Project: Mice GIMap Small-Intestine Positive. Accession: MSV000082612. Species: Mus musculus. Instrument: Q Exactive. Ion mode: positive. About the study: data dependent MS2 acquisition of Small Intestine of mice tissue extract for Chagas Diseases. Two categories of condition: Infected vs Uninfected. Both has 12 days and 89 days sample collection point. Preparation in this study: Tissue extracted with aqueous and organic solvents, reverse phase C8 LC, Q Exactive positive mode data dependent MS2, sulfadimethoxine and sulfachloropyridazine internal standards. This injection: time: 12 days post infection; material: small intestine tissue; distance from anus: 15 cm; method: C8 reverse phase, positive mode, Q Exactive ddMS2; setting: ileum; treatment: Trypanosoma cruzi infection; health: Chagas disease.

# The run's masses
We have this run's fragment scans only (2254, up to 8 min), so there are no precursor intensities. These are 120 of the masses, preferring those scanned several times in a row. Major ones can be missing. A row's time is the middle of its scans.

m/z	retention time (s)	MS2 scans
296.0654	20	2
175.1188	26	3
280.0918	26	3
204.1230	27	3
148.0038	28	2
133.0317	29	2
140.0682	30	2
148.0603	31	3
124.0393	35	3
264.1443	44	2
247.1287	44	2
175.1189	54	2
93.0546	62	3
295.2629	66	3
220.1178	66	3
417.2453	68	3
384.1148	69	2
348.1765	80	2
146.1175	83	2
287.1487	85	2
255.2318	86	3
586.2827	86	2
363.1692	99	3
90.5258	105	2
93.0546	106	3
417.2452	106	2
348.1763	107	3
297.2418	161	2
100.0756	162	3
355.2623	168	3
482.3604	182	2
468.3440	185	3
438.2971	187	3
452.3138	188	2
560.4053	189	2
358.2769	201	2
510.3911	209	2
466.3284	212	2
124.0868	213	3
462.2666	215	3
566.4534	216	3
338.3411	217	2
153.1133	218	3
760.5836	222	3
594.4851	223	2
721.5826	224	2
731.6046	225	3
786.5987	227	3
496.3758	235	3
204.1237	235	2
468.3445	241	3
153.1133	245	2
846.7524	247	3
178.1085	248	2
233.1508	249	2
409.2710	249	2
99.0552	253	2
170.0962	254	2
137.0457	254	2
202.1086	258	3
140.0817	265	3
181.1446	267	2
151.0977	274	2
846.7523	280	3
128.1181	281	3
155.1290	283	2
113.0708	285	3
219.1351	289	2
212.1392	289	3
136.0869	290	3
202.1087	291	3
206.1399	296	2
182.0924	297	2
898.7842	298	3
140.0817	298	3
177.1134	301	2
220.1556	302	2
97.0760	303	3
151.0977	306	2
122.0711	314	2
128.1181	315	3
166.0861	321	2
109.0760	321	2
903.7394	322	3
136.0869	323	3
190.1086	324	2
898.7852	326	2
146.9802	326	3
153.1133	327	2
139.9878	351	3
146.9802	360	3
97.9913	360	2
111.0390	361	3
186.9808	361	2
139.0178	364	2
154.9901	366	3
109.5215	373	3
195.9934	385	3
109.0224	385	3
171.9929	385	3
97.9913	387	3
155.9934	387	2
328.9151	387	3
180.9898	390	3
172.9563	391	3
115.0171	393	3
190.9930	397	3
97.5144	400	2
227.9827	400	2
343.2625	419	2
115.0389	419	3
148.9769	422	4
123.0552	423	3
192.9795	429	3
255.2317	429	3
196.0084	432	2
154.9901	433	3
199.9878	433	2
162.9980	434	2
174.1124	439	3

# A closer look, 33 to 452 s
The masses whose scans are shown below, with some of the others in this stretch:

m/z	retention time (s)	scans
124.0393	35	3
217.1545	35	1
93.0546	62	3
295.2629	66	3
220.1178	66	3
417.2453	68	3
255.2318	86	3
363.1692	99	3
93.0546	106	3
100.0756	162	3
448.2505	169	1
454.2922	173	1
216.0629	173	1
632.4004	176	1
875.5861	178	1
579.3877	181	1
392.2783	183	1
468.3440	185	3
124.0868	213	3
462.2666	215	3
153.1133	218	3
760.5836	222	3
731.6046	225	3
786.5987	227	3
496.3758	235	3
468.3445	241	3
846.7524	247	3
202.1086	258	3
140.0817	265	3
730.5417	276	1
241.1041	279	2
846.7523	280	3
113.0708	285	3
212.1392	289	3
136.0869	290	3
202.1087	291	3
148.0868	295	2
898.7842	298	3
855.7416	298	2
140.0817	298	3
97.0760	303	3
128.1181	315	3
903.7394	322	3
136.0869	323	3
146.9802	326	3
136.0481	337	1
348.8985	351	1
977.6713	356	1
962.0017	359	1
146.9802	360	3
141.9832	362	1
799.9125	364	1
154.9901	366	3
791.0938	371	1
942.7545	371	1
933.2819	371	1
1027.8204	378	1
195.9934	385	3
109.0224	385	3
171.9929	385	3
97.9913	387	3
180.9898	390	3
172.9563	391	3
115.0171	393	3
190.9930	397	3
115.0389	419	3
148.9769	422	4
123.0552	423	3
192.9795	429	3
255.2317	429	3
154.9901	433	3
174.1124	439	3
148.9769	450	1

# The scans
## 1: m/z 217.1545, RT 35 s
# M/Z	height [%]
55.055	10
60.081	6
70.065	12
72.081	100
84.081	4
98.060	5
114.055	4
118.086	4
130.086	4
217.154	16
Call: Likely formula C10H20N2O3 ([M+H]+, ion C10H21N2O3+). Class: Carboxylic acids and derivatives.
Ranked candidates for C10H20N2O3 [M+H]+: Valylvaline, CC(C)C(N)C(=O)NC(C(=O)O)C(C)C 0.18; 2-(2-aminopentanoylamino)-3-methylbutanoic acid, CCCC(N)C(=O)NC(C(=O)O)C(C)C 0.04; other 0.78
Annotated peaks: 55.055 C4H7+; 60.081 C3H10N+; 70.065 C4H8N+; 72.081 C4H10N+; 84.081 C5H10N+; 98.060 C5H8NO+; 130.086 C6H12NO2+ (loss of C4H9NO); 217.154 C10H21N2O3+ precursor

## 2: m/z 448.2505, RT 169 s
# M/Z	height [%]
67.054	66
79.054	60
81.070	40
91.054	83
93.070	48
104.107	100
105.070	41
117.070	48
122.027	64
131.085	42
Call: Candidate ion formulas, none certain: C25H38NO4S+ 0.82. The first would be C25H37NO4S as [M+H]+. If C25H38NO4S+: assigned ions: 131.085 C10H11+, 122.027 C3H8NO2S+, 117.070 C9H9+, 105.070 C8H9+, 104.107 C5H14NO+, 93.070 C7H9+, 91.054 C7H7+, 81.070 C6H9+, 79.054 C6H7+, 67.054 C5H7+.

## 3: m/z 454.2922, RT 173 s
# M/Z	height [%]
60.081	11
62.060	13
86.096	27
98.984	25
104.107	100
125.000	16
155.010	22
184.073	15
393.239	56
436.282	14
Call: Likely formula C21H44NO7P ([M+H]+, ion C21H45NO7P+).
Annotated peaks: 60.081 C3H10N+; 62.060 C2H8NO+; 86.096 C5H12N+; 98.984 H4O4P+; 104.107 C5H14NO+; 125.000 C2H6O4P+; 155.010 C3H8O5P+; 184.073 C5H15NO4P+; 393.239 C19H38O6P+ (loss of C2H7NO); 436.282 C21H43NO6P+ (loss of H2O)

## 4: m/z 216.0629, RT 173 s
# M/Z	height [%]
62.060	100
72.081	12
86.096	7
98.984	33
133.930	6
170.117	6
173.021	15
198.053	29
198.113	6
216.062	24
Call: [M+H]+ of C5H14NO6P, probably glycerol-3-phosphoethanolamine, NCCOP(=O)(O)OCC(O)CO.
Ranked candidates for C5H14NO6P [M+H]+: glycerol-3-phosphoethanolamine, NCCOP(=O)(O)OCC(O)CO 0.86; other 0.14
Annotated peaks: 62.060 C2H8NO+; 72.081 C4H10N+; 86.096 C5H12N+; 98.984 H4O4P+; 173.021 C3H10O6P+ (loss of C2H5N); 198.053 C5H13NO5P+ (loss of H2O); 216.062 C5H15NO6P+ precursor

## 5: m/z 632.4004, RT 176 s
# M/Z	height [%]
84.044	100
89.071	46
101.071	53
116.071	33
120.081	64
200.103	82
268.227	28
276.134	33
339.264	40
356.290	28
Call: [M+H]+ of C33H53N5O7; probably CCCCCCCCCCCCCC(=O)NCC(=O)NC(C)C(=O)NC(CCC(N)=O)C(=O)NC(Cc1ccccc1)C(=O)O or a near isomer.
Annotated peaks: 84.044 C4H6NO+; 89.071 C3H9N2O+; 101.071 C4H9N2O+; 116.071 C5H10NO2+; 120.081 C8H10N+; 200.103 C8H14N3O3+; 268.227 C16H30NO2+; 276.134 C14H18N3O3+; 339.264 C19H35N2O3+; 356.290 C19H38N3O3+

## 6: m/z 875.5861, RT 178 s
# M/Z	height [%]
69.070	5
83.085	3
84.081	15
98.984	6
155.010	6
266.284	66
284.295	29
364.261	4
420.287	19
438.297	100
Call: Best ion formula, uncertain: C42H89N2O12P2+.
Annotated peaks: 69.070 C5H9+; 84.081 C5H10N+; 98.984 H4O4P+; 155.010 C3H8O5P+; 266.284 C18H36N+; 284.295 C18H38NO+; 420.287 C21H43NO5P+; 438.297 C21H45NO6P+

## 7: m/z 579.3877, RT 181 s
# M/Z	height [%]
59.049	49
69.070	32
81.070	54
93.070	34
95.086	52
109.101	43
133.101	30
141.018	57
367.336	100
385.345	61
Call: Fragments with one fitting formula: 141.018 C6H5O4+, 133.101 C10H13+, 109.101 C8H13+, 95.086 C7H11+, 93.070 C7H9+, 81.070 C6H9+, 69.070 C5H9+, 59.049 C3H7O+.

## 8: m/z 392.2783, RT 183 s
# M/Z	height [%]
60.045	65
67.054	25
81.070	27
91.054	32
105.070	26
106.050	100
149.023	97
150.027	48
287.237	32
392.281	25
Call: Probably FA 20:4 amide of serine, C23H37NO4, as [M+H]+.
Annotated peaks: 60.045 C2H6NO+; 67.054 C5H7+; 81.070 C6H9+; 91.054 C7H7+; 105.070 C8H9+; 106.050 C3H8NO3+; 149.023 C8H5O3+; 287.237 C20H31O+; 392.281 C23H38NO4+ precursor

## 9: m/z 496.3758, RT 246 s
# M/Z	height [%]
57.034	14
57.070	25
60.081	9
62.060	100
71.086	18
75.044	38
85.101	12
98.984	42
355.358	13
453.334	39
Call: Tentatively the lipid LPE O-20:0 (C25H54NO6P, [M+H]+).
Annotated peaks: 57.034 C3H5O+; 57.070 C4H9+; 60.081 C3H10N+; 62.060 C2H8NO+; 71.086 C5H11+; 75.044 C3H7O2+; 85.101 C6H13+; 98.984 H4O4P+; 355.358 C23H47O2+; 453.334 C23H50O6P+ (loss of C2H5N)

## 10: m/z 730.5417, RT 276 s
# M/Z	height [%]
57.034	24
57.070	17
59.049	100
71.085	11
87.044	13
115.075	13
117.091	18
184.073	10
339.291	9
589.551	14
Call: Candidate ion formulas, none certain: C47H72NO5+ 0.11. Fragments with one fitting formula: 117.091 C6H13O2+, 115.075 C6H11O2+, 87.044 C4H7O2+, 71.085 C5H11+, 59.049 C3H7O+, 57.070 C4H9+, 57.034 C3H5O+.

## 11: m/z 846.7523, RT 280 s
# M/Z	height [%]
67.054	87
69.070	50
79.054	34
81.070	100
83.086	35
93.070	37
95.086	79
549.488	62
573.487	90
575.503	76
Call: The ion is C53H100NO6+. This scan alone may not settle the call.
Annotated peaks: 67.054 C5H7+; 69.070 C5H9+; 79.054 C6H7+; 81.070 C6H9+; 83.086 C6H11+; 93.070 C7H9+; 95.086 C7H11+; 549.488 C35H65O4+; 573.487 C37H65O4+; 575.503 C37H67O4+

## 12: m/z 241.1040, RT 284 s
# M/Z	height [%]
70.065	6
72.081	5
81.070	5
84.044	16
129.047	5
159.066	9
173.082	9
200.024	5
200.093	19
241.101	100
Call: Fragments with one fitting formula: 173.082 C9H9N4+, 159.066 C8H7N4+, 81.070 C6H9+, 72.081 C4H10N+.

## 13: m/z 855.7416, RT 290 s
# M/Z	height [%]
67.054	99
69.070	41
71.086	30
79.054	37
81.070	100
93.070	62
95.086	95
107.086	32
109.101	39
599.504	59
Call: Fragments with one fitting formula: 109.101 C8H13+, 107.086 C8H11+, 95.086 C7H11+, 93.070 C7H9+, 81.070 C6H9+, 79.054 C6H7+, 71.086 C5H11+, 69.070 C5H9+, 67.054 C5H7+.

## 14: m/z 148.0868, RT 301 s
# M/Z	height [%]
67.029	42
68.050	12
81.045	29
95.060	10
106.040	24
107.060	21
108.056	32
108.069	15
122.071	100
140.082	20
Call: Best ion formula, uncertain: C8H10N3+.
Annotated peaks: 67.029 C3H3N2+ (loss of C5H7N); 68.050 C4H6N+ (loss of C4H4N2); 81.045 C4H5N2+ (loss of C4H5N); 95.060 C5H7N2+ (loss of C3H3N); 106.040 C5H4N3+ (loss of C3H6); 107.060 C6H7N2+ (loss of C2H3N); 108.056 C5H6N3+ (loss of C3H4); 108.069 C6H8N2+•; 122.071 C6H8N3+ (loss of C2H2)

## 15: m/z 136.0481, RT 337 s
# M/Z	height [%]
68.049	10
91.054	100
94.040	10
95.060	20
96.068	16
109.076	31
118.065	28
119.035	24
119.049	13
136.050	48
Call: The ion is C4H7N3NaO+. Another ion of the same compound would help confirm this.

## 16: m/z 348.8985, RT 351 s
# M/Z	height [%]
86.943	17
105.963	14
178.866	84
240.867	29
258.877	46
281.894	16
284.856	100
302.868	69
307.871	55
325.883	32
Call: Likely inorganic or metal-containing ion.

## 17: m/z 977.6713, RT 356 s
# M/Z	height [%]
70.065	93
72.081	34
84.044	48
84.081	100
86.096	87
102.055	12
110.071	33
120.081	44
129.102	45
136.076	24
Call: Fragments with one fitting formula: 136.076 C8H10NO+, 129.102 C6H13N2O+, 120.081 C8H10N+, 110.071 C5H8N3+, 102.055 C4H8NO2+, 86.096 C5H12N+, 84.081 C5H10N+, 84.044 C4H6NO+, 72.081 C4H10N+, 70.065 C4H8N+. Possible markers: 136.076 (tyrosine immonium), 120.081 (phenylalanine immonium), 110.071 (histidine immonium).

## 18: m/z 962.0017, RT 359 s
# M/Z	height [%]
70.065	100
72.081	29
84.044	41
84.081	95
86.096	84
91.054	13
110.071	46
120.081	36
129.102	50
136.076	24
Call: Fragments with one fitting formula: 136.076 C8H10NO+, 129.102 C6H13N2O+, 120.081 C8H10N+, 110.071 C5H8N3+, 91.054 C7H7+, 86.096 C5H12N+, 84.081 C5H10N+, 84.044 C4H6NO+, 72.081 C4H10N+, 70.065 C4H8N+. Possible markers: 136.076 (tyrosine immonium), 120.081 (phenylalanine immonium), 110.071 (histidine immonium).

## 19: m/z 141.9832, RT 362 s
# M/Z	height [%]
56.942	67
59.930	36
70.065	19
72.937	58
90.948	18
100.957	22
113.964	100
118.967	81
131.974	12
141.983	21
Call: Likely inorganic or metal-containing ion.

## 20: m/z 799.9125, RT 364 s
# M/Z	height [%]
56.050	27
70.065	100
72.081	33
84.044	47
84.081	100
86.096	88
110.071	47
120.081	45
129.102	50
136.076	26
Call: Fragments with one fitting formula: 136.076 C8H10NO+, 129.102 C6H13N2O+, 120.081 C8H10N+, 110.071 C5H8N3+, 86.096 C5H12N+, 84.081 C5H10N+, 84.044 C4H6NO+, 72.081 C4H10N+, 70.065 C4H8N+, 56.050 C3H6N+. Possible markers: 136.076 (tyrosine immonium), 120.081 (phenylalanine immonium), 110.071 (histidine immonium).

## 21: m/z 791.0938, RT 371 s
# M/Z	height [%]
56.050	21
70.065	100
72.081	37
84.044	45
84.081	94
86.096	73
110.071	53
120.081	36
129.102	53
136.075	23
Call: Fragments with one fitting formula: 136.075 C8H10NO+, 129.102 C6H13N2O+, 120.081 C8H10N+, 110.071 C5H8N3+, 86.096 C5H12N+, 84.081 C5H10N+, 84.044 C4H6NO+, 72.081 C4H10N+, 70.065 C4H8N+, 56.050 C3H6N+. Possible markers: 136.075 (tyrosine immonium), 120.081 (phenylalanine immonium), 110.071 (histidine immonium).

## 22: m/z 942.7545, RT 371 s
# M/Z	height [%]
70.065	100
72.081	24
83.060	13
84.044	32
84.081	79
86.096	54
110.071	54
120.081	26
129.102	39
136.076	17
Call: Fragments with one fitting formula: 136.076 C8H10NO+, 129.102 C6H13N2O+, 120.081 C8H10N+, 110.071 C5H8N3+, 86.096 C5H12N+, 84.081 C5H10N+, 84.044 C4H6NO+, 83.060 C4H7N2+, 72.081 C4H10N+, 70.065 C4H8N+. Possible markers: 136.076 (tyrosine immonium), 120.081 (phenylalanine immonium), 110.071 (histidine immonium).

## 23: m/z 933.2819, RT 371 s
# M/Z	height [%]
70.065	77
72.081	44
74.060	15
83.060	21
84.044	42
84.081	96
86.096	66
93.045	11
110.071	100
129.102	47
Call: Fragments with one fitting formula: 129.102 C6H13N2O+, 110.071 C5H8N3+, 93.045 C5H5N2+, 86.096 C5H12N+, 84.081 C5H10N+, 84.044 C4H6NO+, 83.060 C4H7N2+, 74.060 C3H8NO+, 72.081 C4H10N+, 70.065 C4H8N+. Possible markers: 110.071 (histidine immonium), 86.096 (leucine or isoleucine immonium), 84.081 (lysine or pipecolate immonium).

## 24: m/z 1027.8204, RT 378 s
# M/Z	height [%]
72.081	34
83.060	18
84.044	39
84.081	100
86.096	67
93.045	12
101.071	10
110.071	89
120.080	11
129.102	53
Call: Fragments with one fitting formula: 129.102 C6H13N2O+, 120.080 C8H10N+, 110.071 C5H8N3+, 101.071 C4H9N2O+, 93.045 C5H5N2+, 86.096 C5H12N+, 84.081 C5H10N+, 84.044 C4H6NO+, 83.060 C4H7N2+, 72.081 C4H10N+. Possible markers: 110.071 (histidine immonium), 86.096 (leucine or isoleucine immonium), 84.081 (lysine or pipecolate immonium).

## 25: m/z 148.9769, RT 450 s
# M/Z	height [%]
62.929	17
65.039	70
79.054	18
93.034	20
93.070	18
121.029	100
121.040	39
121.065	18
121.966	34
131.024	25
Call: Neutral losses: HCN to 121.966.

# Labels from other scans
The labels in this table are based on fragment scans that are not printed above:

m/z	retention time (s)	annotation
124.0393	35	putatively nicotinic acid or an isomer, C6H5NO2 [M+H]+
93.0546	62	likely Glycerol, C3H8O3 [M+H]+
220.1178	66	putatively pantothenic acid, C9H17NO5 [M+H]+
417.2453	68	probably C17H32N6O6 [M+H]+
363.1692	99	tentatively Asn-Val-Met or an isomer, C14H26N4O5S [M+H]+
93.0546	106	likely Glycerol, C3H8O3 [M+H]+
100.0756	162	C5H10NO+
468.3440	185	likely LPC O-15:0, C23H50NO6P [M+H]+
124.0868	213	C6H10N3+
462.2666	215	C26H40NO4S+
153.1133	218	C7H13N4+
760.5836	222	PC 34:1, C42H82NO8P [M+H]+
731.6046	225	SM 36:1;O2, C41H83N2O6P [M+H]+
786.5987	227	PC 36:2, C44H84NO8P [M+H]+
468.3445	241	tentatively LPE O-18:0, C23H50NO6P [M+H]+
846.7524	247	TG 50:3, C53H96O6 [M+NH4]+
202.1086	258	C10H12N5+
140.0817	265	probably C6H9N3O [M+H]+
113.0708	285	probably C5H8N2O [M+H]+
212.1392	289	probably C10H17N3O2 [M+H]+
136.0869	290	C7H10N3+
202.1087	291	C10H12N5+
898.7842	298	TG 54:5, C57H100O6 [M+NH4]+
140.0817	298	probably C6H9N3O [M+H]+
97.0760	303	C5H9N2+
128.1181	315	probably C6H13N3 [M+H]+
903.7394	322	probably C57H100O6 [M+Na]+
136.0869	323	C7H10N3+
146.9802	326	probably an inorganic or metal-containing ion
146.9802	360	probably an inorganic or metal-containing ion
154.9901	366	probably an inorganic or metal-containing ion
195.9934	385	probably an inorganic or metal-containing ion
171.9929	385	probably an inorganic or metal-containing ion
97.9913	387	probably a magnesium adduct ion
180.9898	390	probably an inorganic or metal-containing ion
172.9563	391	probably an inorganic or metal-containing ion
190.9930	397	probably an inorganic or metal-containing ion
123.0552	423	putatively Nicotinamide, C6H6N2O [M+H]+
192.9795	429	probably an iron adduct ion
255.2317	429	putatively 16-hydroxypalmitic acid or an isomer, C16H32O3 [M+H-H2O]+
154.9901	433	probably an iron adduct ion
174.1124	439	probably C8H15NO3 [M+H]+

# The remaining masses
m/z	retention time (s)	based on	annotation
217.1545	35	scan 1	probably C10H20N2O3 [M+H]+
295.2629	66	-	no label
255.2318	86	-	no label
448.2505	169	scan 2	no label
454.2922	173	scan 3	probably C21H44NO7P [M+H]+
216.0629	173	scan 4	likely glycerol-3-phosphoethanolamine, C5H14NO6P [M+H]+
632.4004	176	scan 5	likely CCCCCCCCCCCCCC(=O)NCC(=O)NC(C)C(=O)NC(CCC(N)=O)C(=O)NC(Cc1ccccc1)C(=O)O or an isomer, C33H53N5O7 [M+H]+
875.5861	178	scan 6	tentatively C42H89N2O12P2+
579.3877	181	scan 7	no label
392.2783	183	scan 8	likely FA 20:4 amide of serine, C23H37NO4 [M+H]+
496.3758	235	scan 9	tentatively LPE O-20:0, C25H54NO6P [M+H]+
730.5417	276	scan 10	no label
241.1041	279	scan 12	no label
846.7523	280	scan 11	probably C53H100NO6+
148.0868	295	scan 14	tentatively C8H10N3+
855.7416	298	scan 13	no label
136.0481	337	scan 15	probably C4H7N3NaO+
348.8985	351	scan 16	probably an inorganic or metal-containing ion
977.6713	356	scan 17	no label
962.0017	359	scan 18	no label
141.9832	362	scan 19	probably an inorganic or metal-containing ion
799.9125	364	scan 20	no label
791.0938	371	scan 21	no label
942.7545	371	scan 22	no label
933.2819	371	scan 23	no label
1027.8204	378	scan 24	no label
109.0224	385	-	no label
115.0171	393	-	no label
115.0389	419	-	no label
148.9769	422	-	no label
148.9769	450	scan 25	no label